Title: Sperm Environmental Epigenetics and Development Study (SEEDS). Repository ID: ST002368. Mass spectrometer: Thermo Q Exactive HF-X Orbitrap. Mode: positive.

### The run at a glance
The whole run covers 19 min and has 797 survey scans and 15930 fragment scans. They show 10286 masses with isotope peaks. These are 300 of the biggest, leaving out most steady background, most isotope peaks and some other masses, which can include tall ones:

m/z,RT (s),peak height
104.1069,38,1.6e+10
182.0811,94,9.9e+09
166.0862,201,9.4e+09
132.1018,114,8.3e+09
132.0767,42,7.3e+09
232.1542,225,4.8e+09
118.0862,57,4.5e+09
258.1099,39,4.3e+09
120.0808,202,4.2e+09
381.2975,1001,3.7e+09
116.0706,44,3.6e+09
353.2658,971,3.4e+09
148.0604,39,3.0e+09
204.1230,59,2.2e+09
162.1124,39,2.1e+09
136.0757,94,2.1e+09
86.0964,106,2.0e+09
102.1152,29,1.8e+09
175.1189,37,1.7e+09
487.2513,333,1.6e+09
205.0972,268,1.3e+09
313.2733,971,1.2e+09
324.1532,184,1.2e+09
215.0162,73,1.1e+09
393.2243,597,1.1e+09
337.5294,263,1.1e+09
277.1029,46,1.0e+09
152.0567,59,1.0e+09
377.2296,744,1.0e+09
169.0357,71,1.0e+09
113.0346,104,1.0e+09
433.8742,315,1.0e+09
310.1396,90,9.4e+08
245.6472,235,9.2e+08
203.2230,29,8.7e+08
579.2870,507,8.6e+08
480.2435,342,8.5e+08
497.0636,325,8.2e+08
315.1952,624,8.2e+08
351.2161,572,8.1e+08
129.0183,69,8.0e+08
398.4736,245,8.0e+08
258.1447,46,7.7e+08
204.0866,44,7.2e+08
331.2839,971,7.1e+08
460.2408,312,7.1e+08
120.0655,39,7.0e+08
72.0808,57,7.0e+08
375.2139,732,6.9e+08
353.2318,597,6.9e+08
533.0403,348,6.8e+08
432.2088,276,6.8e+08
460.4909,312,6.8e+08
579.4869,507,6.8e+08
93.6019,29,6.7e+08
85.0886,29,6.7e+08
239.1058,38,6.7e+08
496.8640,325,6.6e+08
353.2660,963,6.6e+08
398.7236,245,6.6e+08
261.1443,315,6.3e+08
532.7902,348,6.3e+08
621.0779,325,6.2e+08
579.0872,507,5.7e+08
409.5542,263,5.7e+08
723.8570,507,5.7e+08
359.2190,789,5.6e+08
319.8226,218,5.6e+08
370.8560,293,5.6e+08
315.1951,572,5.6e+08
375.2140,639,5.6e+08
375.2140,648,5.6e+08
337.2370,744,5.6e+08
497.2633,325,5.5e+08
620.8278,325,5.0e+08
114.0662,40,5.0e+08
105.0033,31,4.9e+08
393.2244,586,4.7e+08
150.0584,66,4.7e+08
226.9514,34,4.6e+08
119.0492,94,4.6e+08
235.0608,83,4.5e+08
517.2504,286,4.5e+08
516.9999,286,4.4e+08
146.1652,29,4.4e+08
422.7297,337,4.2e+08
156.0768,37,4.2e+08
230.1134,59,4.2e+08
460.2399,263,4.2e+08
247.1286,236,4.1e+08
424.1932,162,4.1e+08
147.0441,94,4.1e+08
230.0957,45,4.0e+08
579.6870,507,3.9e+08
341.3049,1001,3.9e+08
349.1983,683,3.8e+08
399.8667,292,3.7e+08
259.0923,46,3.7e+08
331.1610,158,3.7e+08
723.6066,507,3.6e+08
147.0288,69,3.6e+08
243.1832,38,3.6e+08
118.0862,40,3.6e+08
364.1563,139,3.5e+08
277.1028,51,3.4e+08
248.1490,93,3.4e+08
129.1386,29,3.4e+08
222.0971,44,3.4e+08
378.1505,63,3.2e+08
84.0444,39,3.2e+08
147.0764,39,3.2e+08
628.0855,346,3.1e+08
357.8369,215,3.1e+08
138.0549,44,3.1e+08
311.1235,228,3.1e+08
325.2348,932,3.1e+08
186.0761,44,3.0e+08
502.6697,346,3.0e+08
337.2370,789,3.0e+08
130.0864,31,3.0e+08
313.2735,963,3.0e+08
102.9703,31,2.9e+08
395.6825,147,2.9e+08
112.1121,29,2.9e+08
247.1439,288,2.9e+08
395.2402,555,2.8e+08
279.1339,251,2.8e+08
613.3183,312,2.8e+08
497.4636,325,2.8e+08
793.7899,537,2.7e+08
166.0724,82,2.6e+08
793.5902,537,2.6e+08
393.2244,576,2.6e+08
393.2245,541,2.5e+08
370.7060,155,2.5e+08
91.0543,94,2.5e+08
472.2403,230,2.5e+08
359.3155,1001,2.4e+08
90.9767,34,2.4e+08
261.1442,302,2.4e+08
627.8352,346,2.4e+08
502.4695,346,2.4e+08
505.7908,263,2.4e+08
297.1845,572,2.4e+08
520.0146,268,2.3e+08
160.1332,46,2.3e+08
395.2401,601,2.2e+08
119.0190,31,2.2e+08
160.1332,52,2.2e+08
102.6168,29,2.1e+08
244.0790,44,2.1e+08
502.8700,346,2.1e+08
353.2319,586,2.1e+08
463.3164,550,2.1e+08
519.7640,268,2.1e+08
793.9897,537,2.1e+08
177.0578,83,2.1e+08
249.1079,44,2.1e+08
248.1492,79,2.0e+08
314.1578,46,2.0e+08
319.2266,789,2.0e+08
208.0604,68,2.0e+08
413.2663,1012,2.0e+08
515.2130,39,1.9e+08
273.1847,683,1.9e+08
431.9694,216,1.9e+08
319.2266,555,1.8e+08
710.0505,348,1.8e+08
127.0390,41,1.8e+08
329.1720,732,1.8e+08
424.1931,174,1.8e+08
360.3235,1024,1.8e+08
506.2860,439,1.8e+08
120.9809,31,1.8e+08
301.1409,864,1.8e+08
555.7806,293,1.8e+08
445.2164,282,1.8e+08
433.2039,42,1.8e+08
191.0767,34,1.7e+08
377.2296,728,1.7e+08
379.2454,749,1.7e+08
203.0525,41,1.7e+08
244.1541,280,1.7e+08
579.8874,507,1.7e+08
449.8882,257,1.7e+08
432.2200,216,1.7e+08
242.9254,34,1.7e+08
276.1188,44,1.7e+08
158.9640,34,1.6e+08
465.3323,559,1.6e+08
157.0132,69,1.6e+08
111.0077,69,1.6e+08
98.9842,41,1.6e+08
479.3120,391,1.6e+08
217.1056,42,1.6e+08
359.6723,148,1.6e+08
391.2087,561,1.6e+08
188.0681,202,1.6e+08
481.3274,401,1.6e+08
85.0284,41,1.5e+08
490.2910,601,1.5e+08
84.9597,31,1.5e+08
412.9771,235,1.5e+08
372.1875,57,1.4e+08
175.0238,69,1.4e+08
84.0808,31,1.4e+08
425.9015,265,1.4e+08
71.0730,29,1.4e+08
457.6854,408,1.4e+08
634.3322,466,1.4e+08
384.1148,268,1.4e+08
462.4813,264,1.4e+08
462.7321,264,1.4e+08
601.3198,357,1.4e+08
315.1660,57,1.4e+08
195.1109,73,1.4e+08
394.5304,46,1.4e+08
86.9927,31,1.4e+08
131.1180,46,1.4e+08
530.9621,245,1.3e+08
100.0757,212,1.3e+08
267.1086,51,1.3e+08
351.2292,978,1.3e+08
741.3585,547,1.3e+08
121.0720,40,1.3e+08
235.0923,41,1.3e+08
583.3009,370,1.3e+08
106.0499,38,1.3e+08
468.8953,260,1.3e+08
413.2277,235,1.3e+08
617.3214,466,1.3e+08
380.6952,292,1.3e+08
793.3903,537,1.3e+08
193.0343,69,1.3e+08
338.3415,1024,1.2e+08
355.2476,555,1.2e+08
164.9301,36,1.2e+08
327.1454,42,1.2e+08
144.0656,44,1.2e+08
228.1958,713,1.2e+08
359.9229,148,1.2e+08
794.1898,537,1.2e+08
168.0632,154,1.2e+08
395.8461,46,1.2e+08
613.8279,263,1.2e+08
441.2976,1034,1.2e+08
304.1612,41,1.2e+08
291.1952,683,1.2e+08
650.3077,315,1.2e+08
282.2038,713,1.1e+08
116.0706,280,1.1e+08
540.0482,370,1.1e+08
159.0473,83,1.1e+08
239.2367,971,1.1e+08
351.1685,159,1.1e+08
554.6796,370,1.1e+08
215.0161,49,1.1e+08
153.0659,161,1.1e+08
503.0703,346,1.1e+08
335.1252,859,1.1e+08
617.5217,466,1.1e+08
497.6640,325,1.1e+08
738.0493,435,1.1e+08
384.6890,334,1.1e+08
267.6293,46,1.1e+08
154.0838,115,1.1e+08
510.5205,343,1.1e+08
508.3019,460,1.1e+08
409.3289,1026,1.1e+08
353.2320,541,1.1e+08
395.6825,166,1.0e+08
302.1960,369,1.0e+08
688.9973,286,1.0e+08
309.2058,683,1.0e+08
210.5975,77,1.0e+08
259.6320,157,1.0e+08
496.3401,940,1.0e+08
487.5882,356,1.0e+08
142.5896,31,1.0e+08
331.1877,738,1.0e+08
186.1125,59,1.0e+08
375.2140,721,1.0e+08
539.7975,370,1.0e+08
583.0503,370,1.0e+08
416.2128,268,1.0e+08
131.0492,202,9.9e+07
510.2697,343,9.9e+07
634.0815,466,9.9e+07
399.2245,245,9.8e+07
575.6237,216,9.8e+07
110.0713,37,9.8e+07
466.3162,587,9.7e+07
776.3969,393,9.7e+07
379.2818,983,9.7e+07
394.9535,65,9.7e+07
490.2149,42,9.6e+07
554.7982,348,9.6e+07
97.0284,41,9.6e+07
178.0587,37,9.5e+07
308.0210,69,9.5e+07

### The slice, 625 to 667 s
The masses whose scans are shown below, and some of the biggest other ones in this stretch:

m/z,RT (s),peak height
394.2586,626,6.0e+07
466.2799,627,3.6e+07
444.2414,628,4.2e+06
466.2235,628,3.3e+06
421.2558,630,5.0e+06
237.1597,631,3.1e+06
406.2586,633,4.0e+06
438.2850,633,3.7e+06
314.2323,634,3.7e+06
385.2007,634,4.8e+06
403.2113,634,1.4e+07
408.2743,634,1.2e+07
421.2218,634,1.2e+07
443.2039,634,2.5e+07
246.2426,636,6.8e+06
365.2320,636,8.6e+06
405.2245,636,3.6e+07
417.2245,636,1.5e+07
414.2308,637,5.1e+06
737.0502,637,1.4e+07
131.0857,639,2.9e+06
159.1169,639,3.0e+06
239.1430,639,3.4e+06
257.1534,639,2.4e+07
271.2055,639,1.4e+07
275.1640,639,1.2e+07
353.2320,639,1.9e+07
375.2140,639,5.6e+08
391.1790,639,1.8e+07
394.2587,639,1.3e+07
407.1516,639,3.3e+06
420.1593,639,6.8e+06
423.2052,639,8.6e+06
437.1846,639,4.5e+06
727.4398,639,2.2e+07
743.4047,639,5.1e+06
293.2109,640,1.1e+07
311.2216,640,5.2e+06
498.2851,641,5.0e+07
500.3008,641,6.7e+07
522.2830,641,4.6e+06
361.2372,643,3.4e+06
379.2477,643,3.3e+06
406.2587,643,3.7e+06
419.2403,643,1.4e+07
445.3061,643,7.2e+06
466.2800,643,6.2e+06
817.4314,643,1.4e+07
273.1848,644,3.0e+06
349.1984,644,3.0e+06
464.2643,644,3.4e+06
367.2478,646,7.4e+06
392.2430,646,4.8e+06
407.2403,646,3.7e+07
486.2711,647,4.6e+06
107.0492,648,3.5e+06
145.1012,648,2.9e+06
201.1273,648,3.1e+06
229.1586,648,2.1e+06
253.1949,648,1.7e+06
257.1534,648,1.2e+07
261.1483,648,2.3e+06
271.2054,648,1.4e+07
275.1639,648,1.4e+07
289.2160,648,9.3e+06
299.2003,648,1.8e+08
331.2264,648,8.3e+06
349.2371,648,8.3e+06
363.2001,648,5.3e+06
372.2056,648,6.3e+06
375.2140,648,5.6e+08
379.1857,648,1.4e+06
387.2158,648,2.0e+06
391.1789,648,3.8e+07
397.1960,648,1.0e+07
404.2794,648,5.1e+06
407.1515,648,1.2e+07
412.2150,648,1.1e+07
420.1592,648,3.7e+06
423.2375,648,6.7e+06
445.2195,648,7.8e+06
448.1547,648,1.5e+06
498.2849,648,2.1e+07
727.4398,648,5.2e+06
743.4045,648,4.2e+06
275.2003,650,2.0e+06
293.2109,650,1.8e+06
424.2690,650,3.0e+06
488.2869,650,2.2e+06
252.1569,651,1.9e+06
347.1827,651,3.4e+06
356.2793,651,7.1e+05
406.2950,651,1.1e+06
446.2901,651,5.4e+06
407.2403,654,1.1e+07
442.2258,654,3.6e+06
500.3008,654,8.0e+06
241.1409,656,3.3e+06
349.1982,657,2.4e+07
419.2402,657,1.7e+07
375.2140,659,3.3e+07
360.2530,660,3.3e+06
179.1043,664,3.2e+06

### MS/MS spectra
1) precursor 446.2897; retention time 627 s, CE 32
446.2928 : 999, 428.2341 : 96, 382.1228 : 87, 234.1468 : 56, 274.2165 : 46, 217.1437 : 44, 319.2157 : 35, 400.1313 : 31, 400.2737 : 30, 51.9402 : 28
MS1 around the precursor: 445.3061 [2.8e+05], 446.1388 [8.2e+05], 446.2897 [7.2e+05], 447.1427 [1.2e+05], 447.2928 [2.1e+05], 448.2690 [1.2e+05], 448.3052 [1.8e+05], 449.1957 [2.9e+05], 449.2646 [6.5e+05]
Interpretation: Best ion formula, uncertain: C26H40NO5+. This scan alone may not settle the call. The spectrum may be mixed.

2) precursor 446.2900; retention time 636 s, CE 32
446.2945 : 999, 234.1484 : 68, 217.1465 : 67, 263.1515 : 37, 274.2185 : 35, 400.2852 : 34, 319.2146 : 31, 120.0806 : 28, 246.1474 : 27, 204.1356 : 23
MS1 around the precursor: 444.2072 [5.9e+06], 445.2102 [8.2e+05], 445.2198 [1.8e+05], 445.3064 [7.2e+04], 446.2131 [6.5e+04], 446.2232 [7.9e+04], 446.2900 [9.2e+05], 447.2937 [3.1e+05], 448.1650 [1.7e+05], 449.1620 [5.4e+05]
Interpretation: Neutral losses: CH2O2 to 400.2852. Fragments with one fitting formula: 120.0806 C8H10N+. Possible markers: 120.0806 (phenylalanine immonium). Formula: undetermined. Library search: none.

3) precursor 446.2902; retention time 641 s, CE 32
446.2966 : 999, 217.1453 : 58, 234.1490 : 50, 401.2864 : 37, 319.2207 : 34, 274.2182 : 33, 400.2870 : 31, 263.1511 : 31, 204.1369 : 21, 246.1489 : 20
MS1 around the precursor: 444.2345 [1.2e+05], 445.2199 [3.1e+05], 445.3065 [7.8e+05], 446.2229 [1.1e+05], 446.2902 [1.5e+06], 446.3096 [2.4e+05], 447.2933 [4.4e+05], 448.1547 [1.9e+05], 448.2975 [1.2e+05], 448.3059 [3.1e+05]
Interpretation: Formula: undetermined. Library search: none.

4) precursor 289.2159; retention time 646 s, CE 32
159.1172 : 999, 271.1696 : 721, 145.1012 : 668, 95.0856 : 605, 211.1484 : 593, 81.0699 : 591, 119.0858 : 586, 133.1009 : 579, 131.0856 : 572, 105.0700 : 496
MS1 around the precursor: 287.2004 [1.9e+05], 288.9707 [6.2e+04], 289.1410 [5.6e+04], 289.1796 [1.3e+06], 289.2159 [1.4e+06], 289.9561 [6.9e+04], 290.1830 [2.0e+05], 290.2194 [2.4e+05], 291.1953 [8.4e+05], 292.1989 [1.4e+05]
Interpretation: Fragments with one fitting formula: 159.1172 C12H15+, 145.1012 C11H13+, 133.1009 C10H13+, 131.0856 C10H11+, 119.0858 C9H11+, 105.0700 C8H9+, 95.0856 C7H11+, 81.0699 C6H9+. Formula: undetermined. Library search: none. The spectrum may be mixed.

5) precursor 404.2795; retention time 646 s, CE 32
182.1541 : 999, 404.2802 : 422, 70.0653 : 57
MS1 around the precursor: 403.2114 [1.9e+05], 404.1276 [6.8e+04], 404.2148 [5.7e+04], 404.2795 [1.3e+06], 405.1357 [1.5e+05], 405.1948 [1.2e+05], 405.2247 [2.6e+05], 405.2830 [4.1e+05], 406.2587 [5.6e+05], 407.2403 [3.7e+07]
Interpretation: Ion C24H38NO4+, likely [M+H]+ of C24H37NO4; structure open.
Fragment ions: m/z 70.0653 C4H8N+; m/z 182.1541 C11H20NO+; m/z 404.2802 C24H38NO4+ precursor

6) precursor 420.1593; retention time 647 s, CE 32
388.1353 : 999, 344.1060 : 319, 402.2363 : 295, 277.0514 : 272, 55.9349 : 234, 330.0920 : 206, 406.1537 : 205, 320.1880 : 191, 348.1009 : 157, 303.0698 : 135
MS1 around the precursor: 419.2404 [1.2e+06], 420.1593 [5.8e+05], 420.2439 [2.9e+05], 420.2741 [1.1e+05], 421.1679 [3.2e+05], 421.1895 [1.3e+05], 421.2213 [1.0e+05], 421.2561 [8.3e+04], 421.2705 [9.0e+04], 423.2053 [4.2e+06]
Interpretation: Reads as iron adduct ion (FeC18H35NO4Cl+).

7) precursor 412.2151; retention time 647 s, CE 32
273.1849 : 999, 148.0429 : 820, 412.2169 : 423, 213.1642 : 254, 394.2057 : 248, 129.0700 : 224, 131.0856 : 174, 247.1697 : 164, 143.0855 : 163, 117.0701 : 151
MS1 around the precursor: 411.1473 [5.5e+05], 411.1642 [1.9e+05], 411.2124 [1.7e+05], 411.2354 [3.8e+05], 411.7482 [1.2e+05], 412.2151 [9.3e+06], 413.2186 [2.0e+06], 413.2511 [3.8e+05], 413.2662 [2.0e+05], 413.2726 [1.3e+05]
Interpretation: The ion is C21H34NO5S+.
Fragment ions: m/z 117.0701 C9H9+; m/z 129.0700 C10H9+; m/z 131.0856 C10H11+; m/z 143.0855 C11H11+; m/z 148.0429 C5H10NO2S+; m/z 213.1642 C16H21+ loss of C5H13NO5S; m/z 247.1697 C16H23O2+ loss of C5H11NO3S; m/z 273.1849 C18H25O2+ loss of C3H9NO3S; m/z 394.2057 C21H32NO4S+ loss of H2O; m/z 412.2169 C21H34NO5S+ precursor

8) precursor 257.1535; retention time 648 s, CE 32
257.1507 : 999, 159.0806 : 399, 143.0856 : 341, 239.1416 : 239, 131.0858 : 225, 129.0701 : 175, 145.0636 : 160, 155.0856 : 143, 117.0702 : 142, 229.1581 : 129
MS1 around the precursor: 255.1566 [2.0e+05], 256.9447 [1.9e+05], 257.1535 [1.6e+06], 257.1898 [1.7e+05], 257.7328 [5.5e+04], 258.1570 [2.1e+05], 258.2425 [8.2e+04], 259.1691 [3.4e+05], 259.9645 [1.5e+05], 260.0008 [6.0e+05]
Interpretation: Neutral losses: CO to 229.1581. Fragments with one fitting formula: 155.0856 C12H11+, 143.0856 C11H11+, 131.0858 C10H11+, 129.0701 C10H9+, 117.0702 C9H9+. Formula: undetermined. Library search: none.

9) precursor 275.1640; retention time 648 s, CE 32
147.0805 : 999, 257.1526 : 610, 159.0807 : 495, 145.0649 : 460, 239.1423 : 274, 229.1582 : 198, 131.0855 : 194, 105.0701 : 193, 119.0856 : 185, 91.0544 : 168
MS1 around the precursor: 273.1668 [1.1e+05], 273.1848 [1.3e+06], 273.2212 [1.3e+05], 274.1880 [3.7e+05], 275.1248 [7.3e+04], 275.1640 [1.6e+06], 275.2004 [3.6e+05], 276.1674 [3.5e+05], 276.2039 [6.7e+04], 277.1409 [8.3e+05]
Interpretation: Neutral losses: H2O to 257.1526, 2 H2O to 239.1423, CH2O2 to 229.1582. Fragments with one fitting formula: 131.0855 C10H11+, 119.0856 C9H11+, 105.0701 C8H9+, 91.0544 C7H7+. Possible markers: 91.0544 (benzyl or tropylium). Formula: undetermined. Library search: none.

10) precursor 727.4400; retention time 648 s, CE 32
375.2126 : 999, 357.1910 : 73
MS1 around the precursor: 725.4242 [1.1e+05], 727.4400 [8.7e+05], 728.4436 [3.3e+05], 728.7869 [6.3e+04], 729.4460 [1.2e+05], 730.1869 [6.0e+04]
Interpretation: Best ion formula, uncertain: C40H64NaO10+. This scan alone may not settle the call.

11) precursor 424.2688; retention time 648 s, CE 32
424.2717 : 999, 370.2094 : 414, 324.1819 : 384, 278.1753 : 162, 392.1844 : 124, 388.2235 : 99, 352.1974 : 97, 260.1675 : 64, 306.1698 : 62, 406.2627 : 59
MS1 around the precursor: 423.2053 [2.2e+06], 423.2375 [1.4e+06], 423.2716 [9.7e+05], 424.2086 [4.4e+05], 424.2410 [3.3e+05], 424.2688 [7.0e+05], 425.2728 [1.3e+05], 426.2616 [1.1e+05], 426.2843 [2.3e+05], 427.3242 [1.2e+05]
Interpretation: The ion is C23H38NO6+. This scan alone may not settle the call. The spectrum may be mixed.
Fragment ions: m/z 278.1753 C16H24NO3+ loss of C7H14O3; m/z 306.1698 C17H24NO4+ loss of C6H14O2; m/z 324.1819 C17H26NO5+ loss of C6H12O; m/z 388.2235 C23H32O5+•; m/z 424.2717 C23H38NO6+ precursor

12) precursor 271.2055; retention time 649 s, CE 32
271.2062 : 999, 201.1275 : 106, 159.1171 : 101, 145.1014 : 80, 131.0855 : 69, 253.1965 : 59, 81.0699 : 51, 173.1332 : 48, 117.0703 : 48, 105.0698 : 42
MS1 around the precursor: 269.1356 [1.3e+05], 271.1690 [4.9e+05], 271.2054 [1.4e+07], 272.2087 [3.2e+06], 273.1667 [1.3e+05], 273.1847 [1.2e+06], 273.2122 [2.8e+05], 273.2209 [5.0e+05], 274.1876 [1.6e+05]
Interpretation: The ion is C19H27O+.
Fragment ions: m/z 81.0699 C6H9+ loss of C13H18O; m/z 105.0698 C8H9+ loss of C11H18O; m/z 117.0703 C9H9+ loss of C10H18O; m/z 131.0855 C10H11+ loss of C9H16O; m/z 145.1014 C11H13+ loss of C8H14O; m/z 159.1171 C12H15+ loss of C7H12O; m/z 173.1332 C13H17+ loss of C6H10O; m/z 201.1275 C14H17O+ loss of C5H10; m/z 271.2062 C19H27O+ precursor

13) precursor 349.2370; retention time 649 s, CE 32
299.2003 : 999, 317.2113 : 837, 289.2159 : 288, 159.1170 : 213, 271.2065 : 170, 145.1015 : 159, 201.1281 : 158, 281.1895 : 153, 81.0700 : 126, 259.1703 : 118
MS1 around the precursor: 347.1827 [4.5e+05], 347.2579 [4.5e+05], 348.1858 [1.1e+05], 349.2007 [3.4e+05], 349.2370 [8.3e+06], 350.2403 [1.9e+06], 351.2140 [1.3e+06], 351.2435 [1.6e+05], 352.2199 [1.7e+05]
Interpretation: The ion is C21H33O4+.
Fragment ions: m/z 81.0700 C6H9+; m/z 145.1015 C11H13+; m/z 159.1170 C12H15+ loss of C9H18O4; m/z 201.1281 C14H17O+ loss of C7H16O3; m/z 259.1703 C17H23O2+ loss of C4H10O2; m/z 271.2065 C19H27O+ loss of C2H6O3; m/z 281.1895 C20H25O+; m/z 289.2159 C19H29O2+ loss of C2H4O2; m/z 299.2003 C20H27O2+; m/z 317.2113 C20H29O3+ loss of CH4O

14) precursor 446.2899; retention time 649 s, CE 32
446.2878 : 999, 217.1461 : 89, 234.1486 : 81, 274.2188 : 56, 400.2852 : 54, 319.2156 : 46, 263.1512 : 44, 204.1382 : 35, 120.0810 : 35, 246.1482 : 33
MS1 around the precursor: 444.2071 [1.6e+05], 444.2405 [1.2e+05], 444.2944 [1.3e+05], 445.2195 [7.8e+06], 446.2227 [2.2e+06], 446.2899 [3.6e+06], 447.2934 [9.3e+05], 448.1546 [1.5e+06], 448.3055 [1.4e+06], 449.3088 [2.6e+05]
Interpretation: The ion is C26H40NO5+.
Fragment ions: m/z 120.0810 C8H10N+; m/z 204.1382 C13H18NO+; m/z 217.1461 C14H19NO+•; m/z 234.1486 C14H20NO2+; m/z 246.1482 C15H20NO2+; m/z 263.1512 C15H21NO3+•; m/z 319.2156 C19H29NO3+•; m/z 400.2852 C25H38NO3+ loss of CH2O2; m/z 446.2878 C26H40NO5+ precursor

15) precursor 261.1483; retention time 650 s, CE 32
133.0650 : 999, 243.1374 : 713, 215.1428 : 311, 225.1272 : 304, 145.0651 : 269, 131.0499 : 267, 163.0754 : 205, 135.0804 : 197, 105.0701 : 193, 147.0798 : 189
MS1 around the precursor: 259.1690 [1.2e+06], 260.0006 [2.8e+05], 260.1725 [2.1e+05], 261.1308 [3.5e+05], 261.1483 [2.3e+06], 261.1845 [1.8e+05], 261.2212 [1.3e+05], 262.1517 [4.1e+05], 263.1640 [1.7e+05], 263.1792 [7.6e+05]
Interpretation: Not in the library, but it fragments like Kahweol (CC12C=Cc3occc3C1CCC13CC(CCC12)C(O)(CO)C3) offset by -54.0470 = -C4H6. Likely C16H20O3, observed as [M+H]+. The scaffold is a hypothesis.
Fragment ions: m/z 105.0701 C8H9+ loss of C8H12O3; m/z 131.0499 C9H7O+ loss of C7H14O2; m/z 133.0650 C9H9O+ loss of C7H12O2; m/z 135.0804 C9H11O+ loss of C7H10O2; m/z 145.0651 C10H9O+ loss of C6H12O2; m/z 147.0798 C10H11O+ loss of C6H10O2; m/z 225.1272 C16H17O+ loss of 2 H2O; m/z 243.1374 C16H19O2+ loss of H2O

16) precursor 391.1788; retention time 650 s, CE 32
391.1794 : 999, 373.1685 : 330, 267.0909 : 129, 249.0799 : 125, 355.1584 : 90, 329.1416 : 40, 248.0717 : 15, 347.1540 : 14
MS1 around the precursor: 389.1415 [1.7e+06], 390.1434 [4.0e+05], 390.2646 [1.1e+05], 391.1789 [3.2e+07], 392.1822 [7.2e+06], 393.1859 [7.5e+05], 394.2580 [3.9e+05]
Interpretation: Neutral losses: H2O to 373.1685, 2 H2O to 355.1584. Formula: undetermined. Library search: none.

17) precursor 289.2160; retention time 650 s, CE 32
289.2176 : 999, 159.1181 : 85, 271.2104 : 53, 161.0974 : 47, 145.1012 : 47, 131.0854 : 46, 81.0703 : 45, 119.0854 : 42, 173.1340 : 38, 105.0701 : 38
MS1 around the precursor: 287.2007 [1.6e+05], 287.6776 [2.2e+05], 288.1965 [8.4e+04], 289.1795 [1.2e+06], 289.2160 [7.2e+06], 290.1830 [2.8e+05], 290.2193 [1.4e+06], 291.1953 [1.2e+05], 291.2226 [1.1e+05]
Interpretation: The ion is C19H29O2+.
Fragment ions: m/z 81.0703 C6H9+; m/z 105.0701 C8H9+ loss of C11H20O2; m/z 119.0854 C9H11+ loss of C10H18O2; m/z 131.0854 C10H11+ loss of C9H18O2; m/z 145.1012 C11H13+ loss of C8H16O2; m/z 289.2176 C19H29O2+ precursor

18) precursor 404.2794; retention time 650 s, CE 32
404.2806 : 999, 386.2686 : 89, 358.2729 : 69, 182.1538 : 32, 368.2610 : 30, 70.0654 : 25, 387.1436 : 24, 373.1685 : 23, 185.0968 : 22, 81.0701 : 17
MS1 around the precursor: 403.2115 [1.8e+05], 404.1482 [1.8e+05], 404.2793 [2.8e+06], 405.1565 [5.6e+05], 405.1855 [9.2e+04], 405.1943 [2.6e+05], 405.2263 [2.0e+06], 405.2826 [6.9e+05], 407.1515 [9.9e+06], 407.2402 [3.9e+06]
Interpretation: Ion C24H38NO4+, likely [M+H]+ of C24H37NO4; structure open.
Fragment ions: m/z 70.0654 C4H8N+; m/z 81.0701 C6H9+; m/z 182.1538 C11H20NO+; m/z 185.0968 C13H13O+; m/z 358.2729 C23H36NO2+ loss of CH2O2; m/z 386.2686 C24H36NO3+ loss of H2O; m/z 404.2806 C24H38NO4+ precursor

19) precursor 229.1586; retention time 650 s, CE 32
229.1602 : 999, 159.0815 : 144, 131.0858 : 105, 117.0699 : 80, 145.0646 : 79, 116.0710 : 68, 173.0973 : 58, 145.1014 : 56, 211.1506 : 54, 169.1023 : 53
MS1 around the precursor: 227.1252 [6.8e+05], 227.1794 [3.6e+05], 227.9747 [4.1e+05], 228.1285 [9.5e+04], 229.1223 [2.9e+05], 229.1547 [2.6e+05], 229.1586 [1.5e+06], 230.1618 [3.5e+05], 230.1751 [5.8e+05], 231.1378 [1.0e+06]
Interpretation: Neutral losses: C4H8 to 173.0973. Fragments with one fitting formula: 145.1014 C11H13+, 131.0858 C10H11+, 117.0699 C9H9+. Formula: undetermined. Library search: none.

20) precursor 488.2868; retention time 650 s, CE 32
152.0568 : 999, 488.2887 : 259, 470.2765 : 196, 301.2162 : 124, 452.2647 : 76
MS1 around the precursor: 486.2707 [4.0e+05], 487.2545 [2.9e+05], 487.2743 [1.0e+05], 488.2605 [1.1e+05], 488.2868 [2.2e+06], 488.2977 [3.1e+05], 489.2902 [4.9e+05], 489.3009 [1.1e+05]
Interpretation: Ion C25H38N5O5+, likely [M+H]+ of C25H37N5O5; structure open.
Chance of each structure for C25H37N5O5 [M+H]+: CCCCCC(O)C=CC1C(O)CC(=O)C1CCCCCCC(=O)Nc1nc2[nH]cnc2c(=O)[nH]1 (in silico): 0.21; something else: 0.79
Fragment ions: m/z 152.0568 C5H6N5O+; m/z 301.2162 C20H29O2+ loss of C5H9N5O3; m/z 452.2647 C25H34N5O3+ loss of 2 H2O; m/z 470.2765 C25H36N5O4+ loss of H2O; m/z 488.2887 C25H38N5O5+ precursor

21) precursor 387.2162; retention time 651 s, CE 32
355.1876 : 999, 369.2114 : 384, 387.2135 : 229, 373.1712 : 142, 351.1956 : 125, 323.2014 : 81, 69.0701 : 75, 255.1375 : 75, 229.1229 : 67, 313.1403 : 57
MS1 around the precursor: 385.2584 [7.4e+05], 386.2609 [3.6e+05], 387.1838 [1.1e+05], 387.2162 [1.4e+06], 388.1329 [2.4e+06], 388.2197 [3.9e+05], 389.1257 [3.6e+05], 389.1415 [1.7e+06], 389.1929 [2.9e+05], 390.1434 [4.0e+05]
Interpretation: Ion C21H32NaO5+, likely [M+Na]+ of C21H32O5; structure open.
Fragment ions: m/z 69.0701 C5H9+; m/z 229.1229 C15H17O2+; m/z 313.1403 C17H22NaO4+ loss of C4H10O; m/z 355.1876 C20H28NaO4+ loss of CH4O; m/z 387.2135 C21H32NaO5+ precursor

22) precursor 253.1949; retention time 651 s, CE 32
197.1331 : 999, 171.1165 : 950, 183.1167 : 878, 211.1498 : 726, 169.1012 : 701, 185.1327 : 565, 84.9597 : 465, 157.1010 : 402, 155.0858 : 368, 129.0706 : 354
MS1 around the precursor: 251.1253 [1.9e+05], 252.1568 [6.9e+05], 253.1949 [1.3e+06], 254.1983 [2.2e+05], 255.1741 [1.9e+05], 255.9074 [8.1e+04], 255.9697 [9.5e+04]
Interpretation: Neutral losses: C4H8 to 197.1331, C5H8 to 185.1327. Formula candidates: C19H25+ 0.68. If C19H25+: peaks explained: 197.1331 C15H17+, 185.1327 C14H17+, 183.1167 C14H15+, 171.1165 C13H15+, 169.1012 C13H13+, 157.1010 C12H13+, 155.0858 C12H11+, 129.0706 C10H9+. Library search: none.

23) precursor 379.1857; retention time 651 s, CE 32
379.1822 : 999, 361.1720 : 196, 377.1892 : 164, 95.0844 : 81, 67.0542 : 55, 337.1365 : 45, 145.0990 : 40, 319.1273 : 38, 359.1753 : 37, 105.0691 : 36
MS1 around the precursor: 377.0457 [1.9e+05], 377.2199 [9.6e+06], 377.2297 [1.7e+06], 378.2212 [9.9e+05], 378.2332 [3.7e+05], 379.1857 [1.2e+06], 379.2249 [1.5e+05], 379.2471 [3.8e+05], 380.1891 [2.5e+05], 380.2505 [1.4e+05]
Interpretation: Fragments with one fitting formula: 67.0542 C5H7+. Formula: undetermined. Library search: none.

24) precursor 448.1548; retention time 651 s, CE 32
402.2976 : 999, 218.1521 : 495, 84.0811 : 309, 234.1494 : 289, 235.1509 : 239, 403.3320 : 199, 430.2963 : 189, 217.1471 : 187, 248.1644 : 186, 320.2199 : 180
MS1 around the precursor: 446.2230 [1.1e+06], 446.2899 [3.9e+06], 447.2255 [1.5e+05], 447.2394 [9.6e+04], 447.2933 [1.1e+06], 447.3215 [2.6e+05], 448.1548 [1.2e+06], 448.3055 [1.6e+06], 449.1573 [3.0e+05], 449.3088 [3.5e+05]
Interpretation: Fragments with one fitting formula: 84.0811 C5H10N+. Possible markers: 84.0811 (lysine or pipecolate immonium). Formula: undetermined. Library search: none. The spectrum may be mixed.

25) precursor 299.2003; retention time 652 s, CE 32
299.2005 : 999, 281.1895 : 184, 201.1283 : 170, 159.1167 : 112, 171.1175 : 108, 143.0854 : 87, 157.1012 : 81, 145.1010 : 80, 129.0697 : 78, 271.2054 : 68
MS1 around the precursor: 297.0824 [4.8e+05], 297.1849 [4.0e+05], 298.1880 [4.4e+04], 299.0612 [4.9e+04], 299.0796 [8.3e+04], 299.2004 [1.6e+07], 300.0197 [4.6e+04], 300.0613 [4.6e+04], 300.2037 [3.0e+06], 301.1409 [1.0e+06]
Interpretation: The ion is C20H27O2+.
Fragment ions: m/z 129.0697 C10H9+ loss of C10H18O2; m/z 143.0854 C11H11+ loss of C9H16O2; m/z 145.1010 C11H13+ loss of C9H14O2; m/z 157.1012 C12H13+ loss of C8H14O2; m/z 159.1167 C12H15+ loss of C8H12O2; m/z 171.1175 C13H15+ loss of C7H12O2; m/z 201.1283 C14H17O+ loss of C6H10O; m/z 271.2054 C19H27O+ loss of CO; m/z 281.1895 C20H25O+ loss of H2O; m/z 299.2005 C20H27O2+ precursor

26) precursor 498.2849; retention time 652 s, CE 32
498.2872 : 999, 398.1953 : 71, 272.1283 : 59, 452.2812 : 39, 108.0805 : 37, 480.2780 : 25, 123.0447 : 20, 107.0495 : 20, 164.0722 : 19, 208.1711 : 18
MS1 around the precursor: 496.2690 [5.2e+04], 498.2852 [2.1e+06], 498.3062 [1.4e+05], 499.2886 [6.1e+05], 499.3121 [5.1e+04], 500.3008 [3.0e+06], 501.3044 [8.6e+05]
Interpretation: The ion is C29H40NO6+.
Fragment ions: m/z 107.0495 C7H7O+; m/z 108.0805 C7H10N+; m/z 123.0447 C7H7O2+; m/z 272.1283 C16H18NO3+; m/z 398.1953 C23H28NO5+ loss of C6H12O; m/z 452.2812 C28H38NO4+ loss of CH2O2; m/z 498.2872 C29H40NO6+ precursor

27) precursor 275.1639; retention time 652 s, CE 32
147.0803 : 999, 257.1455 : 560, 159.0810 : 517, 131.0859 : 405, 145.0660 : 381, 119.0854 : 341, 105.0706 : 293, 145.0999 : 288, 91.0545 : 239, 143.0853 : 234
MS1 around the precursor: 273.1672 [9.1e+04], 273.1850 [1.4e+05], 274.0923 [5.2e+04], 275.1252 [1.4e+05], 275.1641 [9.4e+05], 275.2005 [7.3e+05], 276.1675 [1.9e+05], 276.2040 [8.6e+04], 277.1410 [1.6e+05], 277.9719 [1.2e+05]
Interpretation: The ion is C17H23O3+.
Fragment ions: m/z 91.0545 C7H7+ loss of C10H16O3; m/z 105.0706 C8H9+ loss of C9H14O3; m/z 119.0854 C9H11+ loss of C8H12O3; m/z 131.0859 C10H11+ loss of C7H12O3; m/z 143.0853 C11H11+ loss of C6H12O3; m/z 147.0803 C10H11O+ loss of C7H12O2; m/z 159.0810 C11H11O+ loss of C6H12O2

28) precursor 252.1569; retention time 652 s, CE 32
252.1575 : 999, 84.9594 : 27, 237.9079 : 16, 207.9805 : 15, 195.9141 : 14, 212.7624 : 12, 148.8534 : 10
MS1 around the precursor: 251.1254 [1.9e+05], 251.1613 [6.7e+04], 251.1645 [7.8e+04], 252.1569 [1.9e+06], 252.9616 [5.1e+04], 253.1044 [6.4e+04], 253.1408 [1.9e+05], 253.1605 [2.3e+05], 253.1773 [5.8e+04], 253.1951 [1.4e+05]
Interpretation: The ion is C12H23NNaO3+. This ion alone may not settle the call.

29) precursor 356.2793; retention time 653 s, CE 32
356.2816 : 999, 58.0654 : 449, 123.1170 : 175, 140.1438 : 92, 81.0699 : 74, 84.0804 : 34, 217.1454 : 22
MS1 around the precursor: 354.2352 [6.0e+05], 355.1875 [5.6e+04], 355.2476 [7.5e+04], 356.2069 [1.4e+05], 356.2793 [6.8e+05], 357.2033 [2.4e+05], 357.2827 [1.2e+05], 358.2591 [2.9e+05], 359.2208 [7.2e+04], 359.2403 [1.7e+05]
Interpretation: Ion C20H38NO4+, likely [M+H]+ of C20H37NO4; structure open. Likely class: Fatty Acyls.
Chance of each structure for C20H37NO4 [M+H]+: COC(=O)CCCCCCCCC(=O)OC1CC(C)(C)NC(C)(C)C1 (in silico): 0.11; CCC(C)(CC(C)(C)C(=O)OC)C(=O)OC1CC(C)(C)NC(C)(C)C1: 0.03; something else: 0.86
Fragment ions: m/z 58.0654 C3H8N+; m/z 81.0699 C6H9+; m/z 84.0804 C5H10N+; m/z 123.1170 C9H15+; m/z 140.1438 C9H18N+; m/z 356.2816 C20H38NO4+ precursor

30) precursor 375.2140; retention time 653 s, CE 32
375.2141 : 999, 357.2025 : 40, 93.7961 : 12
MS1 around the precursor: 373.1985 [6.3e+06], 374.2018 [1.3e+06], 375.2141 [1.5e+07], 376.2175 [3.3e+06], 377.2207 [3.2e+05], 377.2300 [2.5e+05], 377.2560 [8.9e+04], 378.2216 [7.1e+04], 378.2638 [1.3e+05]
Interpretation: The ion is C20H32NaO5+. This scan alone may not settle the call.

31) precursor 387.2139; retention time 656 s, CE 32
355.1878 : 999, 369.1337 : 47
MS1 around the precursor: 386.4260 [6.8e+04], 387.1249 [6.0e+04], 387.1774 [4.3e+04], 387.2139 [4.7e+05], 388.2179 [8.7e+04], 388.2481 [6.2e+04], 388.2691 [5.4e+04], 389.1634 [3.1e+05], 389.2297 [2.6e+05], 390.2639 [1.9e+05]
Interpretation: The ion is C21H32NaO5+. This ion alone may not settle the call.
Fragment ions: m/z 355.1878 C20H28NaO4+ loss of CH4O

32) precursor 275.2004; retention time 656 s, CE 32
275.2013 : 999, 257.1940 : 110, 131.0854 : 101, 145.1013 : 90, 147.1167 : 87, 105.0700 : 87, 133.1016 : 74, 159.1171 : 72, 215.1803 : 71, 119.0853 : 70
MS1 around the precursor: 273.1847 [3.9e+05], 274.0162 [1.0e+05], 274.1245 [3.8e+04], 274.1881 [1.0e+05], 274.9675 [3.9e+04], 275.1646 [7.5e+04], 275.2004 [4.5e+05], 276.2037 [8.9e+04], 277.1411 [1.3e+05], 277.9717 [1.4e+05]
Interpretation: The ion is C18H27O2+.
Fragment ions: m/z 105.0700 C8H9+ loss of C10H18O2; m/z 119.0853 C9H11+ loss of C9H16O2; m/z 131.0854 C10H11+ loss of C8H16O2; m/z 133.1016 C10H13+ loss of C8H14O2; m/z 145.1013 C11H13+ loss of C7H14O2; m/z 147.1167 C11H15+ loss of C7H12O2; m/z 159.1171 C12H15+ loss of C6H12O2; m/z 215.1803 C16H23+ loss of C2H4O2; m/z 275.2013 C18H27O2+ precursor

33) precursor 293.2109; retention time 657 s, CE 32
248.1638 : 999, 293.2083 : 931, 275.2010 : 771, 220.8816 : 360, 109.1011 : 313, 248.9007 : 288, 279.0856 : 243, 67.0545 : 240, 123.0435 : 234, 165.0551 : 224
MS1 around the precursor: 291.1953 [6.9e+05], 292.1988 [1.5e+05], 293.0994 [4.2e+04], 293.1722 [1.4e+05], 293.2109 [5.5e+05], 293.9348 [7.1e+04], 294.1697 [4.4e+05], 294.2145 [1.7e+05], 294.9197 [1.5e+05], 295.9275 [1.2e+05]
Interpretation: Neutral losses: H2O to 275.2010. Fragments with one fitting formula: 109.1011 C8H13+, 67.0545 C5H7+. Formula: undetermined. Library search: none.

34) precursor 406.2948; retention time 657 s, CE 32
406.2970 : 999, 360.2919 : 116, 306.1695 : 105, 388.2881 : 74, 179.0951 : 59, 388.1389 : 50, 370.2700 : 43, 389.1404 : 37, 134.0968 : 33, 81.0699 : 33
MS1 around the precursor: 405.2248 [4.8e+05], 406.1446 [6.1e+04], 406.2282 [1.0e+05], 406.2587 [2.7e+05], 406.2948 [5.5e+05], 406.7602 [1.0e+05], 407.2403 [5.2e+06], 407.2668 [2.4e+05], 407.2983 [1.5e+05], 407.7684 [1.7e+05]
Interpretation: The ion is C24H40NO4+.
Chance of each structure for C24H39NO4 [M+H]+: CC(C)CC(O)C=CC1C(O)CC2C1CC1CCCC(C(=O)O)(C3CCCC3)N12: 0.06; CCCCCC(O)C=CC1C(O)CC2C1CC1CCCC(C(=O)O)(C3CCC3)N12: 0.05; CCCCC(O)C=CC1C(O)CC2C1CC1CCCC(C(=O)O)(C3CCCC3)N12: 0.04; CCC(C)C(O)C=CC1C(O)CC2C1CC1CCCC(C(=O)O)(C3CCCC3)N12: 0.03; something else: 0.82
Fragment ions: m/z 81.0699 C6H9+; m/z 134.0968 C9H12N+; m/z 179.0951 C10H13NO2+•; m/z 306.1695 C17H24NO4+ loss of C7H16; m/z 406.2970 C24H40NO4+ precursor

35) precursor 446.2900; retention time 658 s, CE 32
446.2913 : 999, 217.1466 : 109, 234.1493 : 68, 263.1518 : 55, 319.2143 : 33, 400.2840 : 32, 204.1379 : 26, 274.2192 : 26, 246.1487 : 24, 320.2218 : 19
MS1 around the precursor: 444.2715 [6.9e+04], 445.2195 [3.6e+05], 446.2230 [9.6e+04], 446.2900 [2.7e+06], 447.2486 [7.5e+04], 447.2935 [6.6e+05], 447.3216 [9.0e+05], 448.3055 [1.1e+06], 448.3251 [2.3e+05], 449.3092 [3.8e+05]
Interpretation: The ion is C26H40NO5+.
Fragment ions: m/z 204.1379 C13H18NO+; m/z 217.1466 C14H19NO+•; m/z 234.1493 C14H20NO2+; m/z 246.1487 C15H20NO2+; m/z 263.1518 C15H21NO3+•; m/z 319.2143 C19H29NO3+•; m/z 320.2218 C19H30NO3+ loss of C7H10O2; m/z 400.2840 C25H38NO3+ loss of CH2O2; m/z 446.2913 C26H40NO5+ precursor

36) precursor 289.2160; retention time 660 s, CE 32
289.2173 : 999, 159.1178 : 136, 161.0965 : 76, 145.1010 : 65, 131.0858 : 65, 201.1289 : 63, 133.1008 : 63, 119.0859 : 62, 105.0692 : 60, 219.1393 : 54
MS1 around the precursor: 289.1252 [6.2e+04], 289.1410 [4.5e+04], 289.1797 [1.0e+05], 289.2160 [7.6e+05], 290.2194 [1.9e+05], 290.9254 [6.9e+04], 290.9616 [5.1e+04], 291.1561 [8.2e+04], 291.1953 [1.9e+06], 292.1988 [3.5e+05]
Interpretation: The ion is C19H29O2+.
Fragment ions: m/z 105.0692 C8H9+ loss of C11H20O2; m/z 119.0859 C9H11+ loss of C10H18O2; m/z 131.0858 C10H11+ loss of C9H18O2; m/z 133.1008 C10H13+ loss of C9H16O2; m/z 145.1010 C11H13+ loss of C8H16O2; m/z 159.1178 C12H15+ loss of C7H14O2; m/z 161.0965 C11H13O+ loss of C8H16O; m/z 289.2173 C19H29O2+ precursor

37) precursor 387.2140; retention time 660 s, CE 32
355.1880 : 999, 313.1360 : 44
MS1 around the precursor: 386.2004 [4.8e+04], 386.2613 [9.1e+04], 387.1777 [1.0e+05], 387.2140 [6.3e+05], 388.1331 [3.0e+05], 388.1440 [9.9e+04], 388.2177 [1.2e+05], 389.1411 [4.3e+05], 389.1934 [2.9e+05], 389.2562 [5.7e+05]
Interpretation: The ion is C21H32NaO5+. This ion alone may not settle the call.
Fragment ions: m/z 355.1880 C20H28NaO4+ loss of CH4O

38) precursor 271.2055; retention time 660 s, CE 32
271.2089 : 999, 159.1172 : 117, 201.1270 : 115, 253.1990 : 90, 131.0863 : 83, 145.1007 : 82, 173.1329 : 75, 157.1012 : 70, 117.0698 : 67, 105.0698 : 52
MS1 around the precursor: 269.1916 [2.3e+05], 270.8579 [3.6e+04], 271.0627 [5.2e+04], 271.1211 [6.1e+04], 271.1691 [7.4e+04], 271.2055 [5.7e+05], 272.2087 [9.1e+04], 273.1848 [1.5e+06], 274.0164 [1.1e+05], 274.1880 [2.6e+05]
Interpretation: Fragments with one fitting formula: 173.1329 C13H17+, 159.1172 C12H15+, 157.1012 C12H13+, 145.1007 C11H13+, 117.0698 C9H9+, 105.0698 C8H9+. Formula: undetermined. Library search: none.

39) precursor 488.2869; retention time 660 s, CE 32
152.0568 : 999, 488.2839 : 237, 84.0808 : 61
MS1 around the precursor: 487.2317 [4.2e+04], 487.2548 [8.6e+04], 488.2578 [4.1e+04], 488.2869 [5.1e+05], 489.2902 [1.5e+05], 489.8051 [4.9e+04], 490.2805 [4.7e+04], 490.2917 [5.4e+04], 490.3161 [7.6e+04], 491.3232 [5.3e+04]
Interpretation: Ion C25H38N5O5+, likely [M+H]+ of C25H37N5O5; structure open. This scan alone may not settle the call.
Chance of each structure for C25H37N5O5 [M+H]+: CCCCCC(O)C=CC1C(O)CC(=O)C1CCCCCCC(=O)Nc1nc2[nH]cnc2c(=O)[nH]1 (in silico): 0.15; something else: 0.85
Fragment ions: m/z 84.0808 C5H10N+; m/z 152.0568 C5H6N5O+; m/z 488.2839 C25H38N5O5+ precursor

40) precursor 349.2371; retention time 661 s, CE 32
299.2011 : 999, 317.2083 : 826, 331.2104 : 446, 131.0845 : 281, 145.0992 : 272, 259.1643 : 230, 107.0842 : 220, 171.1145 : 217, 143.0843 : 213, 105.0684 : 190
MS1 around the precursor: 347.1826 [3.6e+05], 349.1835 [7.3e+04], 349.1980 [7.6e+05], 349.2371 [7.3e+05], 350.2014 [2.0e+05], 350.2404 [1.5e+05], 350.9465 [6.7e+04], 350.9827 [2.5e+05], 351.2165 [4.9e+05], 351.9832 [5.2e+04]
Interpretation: Formula: undetermined. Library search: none. The spectrum may be mixed.

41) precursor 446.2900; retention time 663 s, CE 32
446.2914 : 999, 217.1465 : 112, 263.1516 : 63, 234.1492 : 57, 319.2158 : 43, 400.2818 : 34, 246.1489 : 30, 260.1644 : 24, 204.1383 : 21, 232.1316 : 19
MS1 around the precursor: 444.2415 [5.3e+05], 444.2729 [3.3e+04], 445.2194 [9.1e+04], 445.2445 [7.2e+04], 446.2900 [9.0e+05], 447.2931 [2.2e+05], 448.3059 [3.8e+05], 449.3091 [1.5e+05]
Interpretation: The ion is C26H40NO5+.
Fragment ions: m/z 204.1383 C13H18NO+; m/z 217.1465 C14H19NO+•; m/z 234.1492 C14H20NO2+; m/z 246.1489 C15H20NO2+; m/z 260.1644 C16H22NO2+ loss of C10H18O3; m/z 263.1516 C15H21NO3+•; m/z 446.2914 C26H40NO5+ precursor

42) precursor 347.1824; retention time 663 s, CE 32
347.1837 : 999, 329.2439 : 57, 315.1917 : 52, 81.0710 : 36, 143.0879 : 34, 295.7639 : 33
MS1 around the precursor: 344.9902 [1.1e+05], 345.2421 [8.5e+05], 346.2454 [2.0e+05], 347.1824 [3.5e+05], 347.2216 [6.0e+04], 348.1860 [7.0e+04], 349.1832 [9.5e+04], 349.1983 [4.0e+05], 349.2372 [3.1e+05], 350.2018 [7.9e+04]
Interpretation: Best ion formula, uncertain: C18H28NaO5+. This scan alone may not settle the call.

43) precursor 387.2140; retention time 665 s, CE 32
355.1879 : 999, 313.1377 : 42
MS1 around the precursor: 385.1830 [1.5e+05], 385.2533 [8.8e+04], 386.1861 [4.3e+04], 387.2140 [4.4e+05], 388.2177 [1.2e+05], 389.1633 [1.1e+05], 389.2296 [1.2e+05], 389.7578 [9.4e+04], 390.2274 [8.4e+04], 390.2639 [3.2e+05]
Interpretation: Best ion formula, uncertain: C21H32NaO5+. This ion alone may not settle the call.
Fragment ions: m/z 355.1879 C20H28NaO4+ loss of CH4O

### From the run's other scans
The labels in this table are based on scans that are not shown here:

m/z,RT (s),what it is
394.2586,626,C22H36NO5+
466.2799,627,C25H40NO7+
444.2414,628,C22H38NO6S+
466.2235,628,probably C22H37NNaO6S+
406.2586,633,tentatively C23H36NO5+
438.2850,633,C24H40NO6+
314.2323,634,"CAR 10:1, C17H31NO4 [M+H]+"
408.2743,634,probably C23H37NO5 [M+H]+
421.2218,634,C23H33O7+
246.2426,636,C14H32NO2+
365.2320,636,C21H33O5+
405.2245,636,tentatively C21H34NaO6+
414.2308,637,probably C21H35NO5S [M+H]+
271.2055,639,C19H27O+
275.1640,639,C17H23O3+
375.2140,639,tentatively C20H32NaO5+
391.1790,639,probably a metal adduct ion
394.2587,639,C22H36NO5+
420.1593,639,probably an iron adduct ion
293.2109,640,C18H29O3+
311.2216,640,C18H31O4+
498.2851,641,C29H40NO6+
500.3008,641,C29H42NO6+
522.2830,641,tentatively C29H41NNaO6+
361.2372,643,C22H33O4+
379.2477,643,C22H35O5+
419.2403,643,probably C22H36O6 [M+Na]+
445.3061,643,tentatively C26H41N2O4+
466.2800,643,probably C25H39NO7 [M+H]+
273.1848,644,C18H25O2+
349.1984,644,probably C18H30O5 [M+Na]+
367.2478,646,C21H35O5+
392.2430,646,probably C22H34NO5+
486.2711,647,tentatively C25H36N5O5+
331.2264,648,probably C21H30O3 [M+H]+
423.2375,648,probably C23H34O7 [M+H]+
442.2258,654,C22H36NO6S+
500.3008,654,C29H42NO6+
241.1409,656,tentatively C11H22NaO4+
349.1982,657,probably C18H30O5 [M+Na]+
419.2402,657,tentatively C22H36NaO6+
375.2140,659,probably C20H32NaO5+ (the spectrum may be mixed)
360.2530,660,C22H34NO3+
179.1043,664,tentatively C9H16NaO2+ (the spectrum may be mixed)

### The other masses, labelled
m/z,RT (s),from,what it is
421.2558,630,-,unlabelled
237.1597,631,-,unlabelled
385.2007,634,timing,probably [M+H-2H2O]+ of the molecule that gives 421.2218 (C23H32O7)
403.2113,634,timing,probably [M+H-H2O]+ of the molecule that gives 421.2218 (C23H32O7)
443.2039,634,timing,probably [M+Na]+ of the molecule that gives 421.2218 (C23H32O7)
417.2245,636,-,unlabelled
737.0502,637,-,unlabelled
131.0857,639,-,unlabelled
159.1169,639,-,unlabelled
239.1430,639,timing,probably [M+H-2H2O]+ of the molecule that gives 275.1640 (C17H22O3)
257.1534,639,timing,probably [M+H-H2O]+ of the molecule that gives 275.1640 (C17H22O3)
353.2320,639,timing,probably [M+H]+ of the molecule that gives 375.2140 (tentatively C20H32O5)
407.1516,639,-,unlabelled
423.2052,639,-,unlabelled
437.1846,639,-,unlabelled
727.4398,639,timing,probably [2M+Na]+ of the molecule that gives 375.2140 (tentatively C20H32O5)
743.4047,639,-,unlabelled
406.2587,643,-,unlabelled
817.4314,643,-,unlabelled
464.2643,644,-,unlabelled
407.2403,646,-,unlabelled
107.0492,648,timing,probably an in-source fragment of the molecule that gives 498.2849 (C29H40NO6+)
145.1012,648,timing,probably an in-source fragment of the molecule that gives 271.2054 (C19H27O+)
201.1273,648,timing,probably an in-source fragment of the molecule that gives 271.2054 (C19H27O+)
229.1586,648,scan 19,unlabelled
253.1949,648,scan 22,unlabelled
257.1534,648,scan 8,unlabelled
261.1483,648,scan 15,probably C16H20O3 [M+H]+
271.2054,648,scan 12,C19H27O+
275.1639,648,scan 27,C17H23O3+
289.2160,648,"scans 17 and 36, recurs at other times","C19H29O2+ (perhaps background, or a peak's tail)"
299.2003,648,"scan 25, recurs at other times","C20H27O2+ (perhaps background, or a peak's tail)"
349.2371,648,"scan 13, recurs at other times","C21H33O4+ (perhaps background, or a peak's tail)"
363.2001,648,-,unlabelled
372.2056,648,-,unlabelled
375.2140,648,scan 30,"probably C20H32NaO5+, which with 397.1960 and 727.4398 fits [M+Na]+ of C20H32O5"
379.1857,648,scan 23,unlabelled
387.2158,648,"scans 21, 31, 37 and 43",probably C21H32O5 [M+Na]+
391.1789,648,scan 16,unlabelled
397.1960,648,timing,probably [M+2Na-H]+ of the molecule that gives 375.2140 (C20H32O5)
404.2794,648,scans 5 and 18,probably C24H37NO4 [M+H]+
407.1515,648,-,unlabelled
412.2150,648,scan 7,C21H34NO5S+
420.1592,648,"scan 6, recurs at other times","probably an iron adduct ion (perhaps background, or a peak's tail)"
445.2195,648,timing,probably [M+Na]+ of the molecule that gives 423.2375 (C23H34O7)
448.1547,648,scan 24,unlabelled
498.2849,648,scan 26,C29H40NO6+
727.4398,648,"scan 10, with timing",probably [2M+Na]+ of the molecule that gives 375.2140 (C20H32O5)
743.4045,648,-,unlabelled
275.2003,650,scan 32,C18H27O2+
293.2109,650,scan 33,unlabelled
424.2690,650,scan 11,probably C23H38NO6+ (the spectrum may be mixed)
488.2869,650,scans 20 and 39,probably C25H37N5O5 [M+H]+
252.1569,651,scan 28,probably C12H23NNaO3+
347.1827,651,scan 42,tentatively C18H28NaO5+
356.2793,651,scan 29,probably C20H37NO4 [M+H]+
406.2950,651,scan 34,C24H40NO4+
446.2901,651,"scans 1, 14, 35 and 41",tentatively C26H40NO5+ (the spectrum may be mixed)
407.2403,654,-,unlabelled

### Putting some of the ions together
- At 634 s, 4 masses probably come from one molecule, C23H32O7: 421.2218 [M+H]+, 443.2039 [M+Na]+, 403.2113 [M+H-H2O]+ and 385.2007 [M+H-2H2O]+.
- At 639 s, 3 masses probably come from one molecule, C20H32O5: 375.2140 [M+Na]+, 353.2320 [M+H]+ and 727.4398 [2M+Na]+.
- At 639 s, 3 masses probably come from one molecule, C17H22O3: 275.1640 [M+H]+, 257.1534 [M+H-H2O]+ and 239.1430 [M+H-2H2O]+.
- At 648 s, 2 masses probably come from one molecule, C23H34O7: 423.2375 [M+H]+ and 445.2195 [M+Na]+.
- At 648 s, 3 masses probably come from one molecule, C20H32O5: 375.2140 [M+Na]+, 397.1960 [M+2Na-H]+ and 727.4398 [2M+Na]+.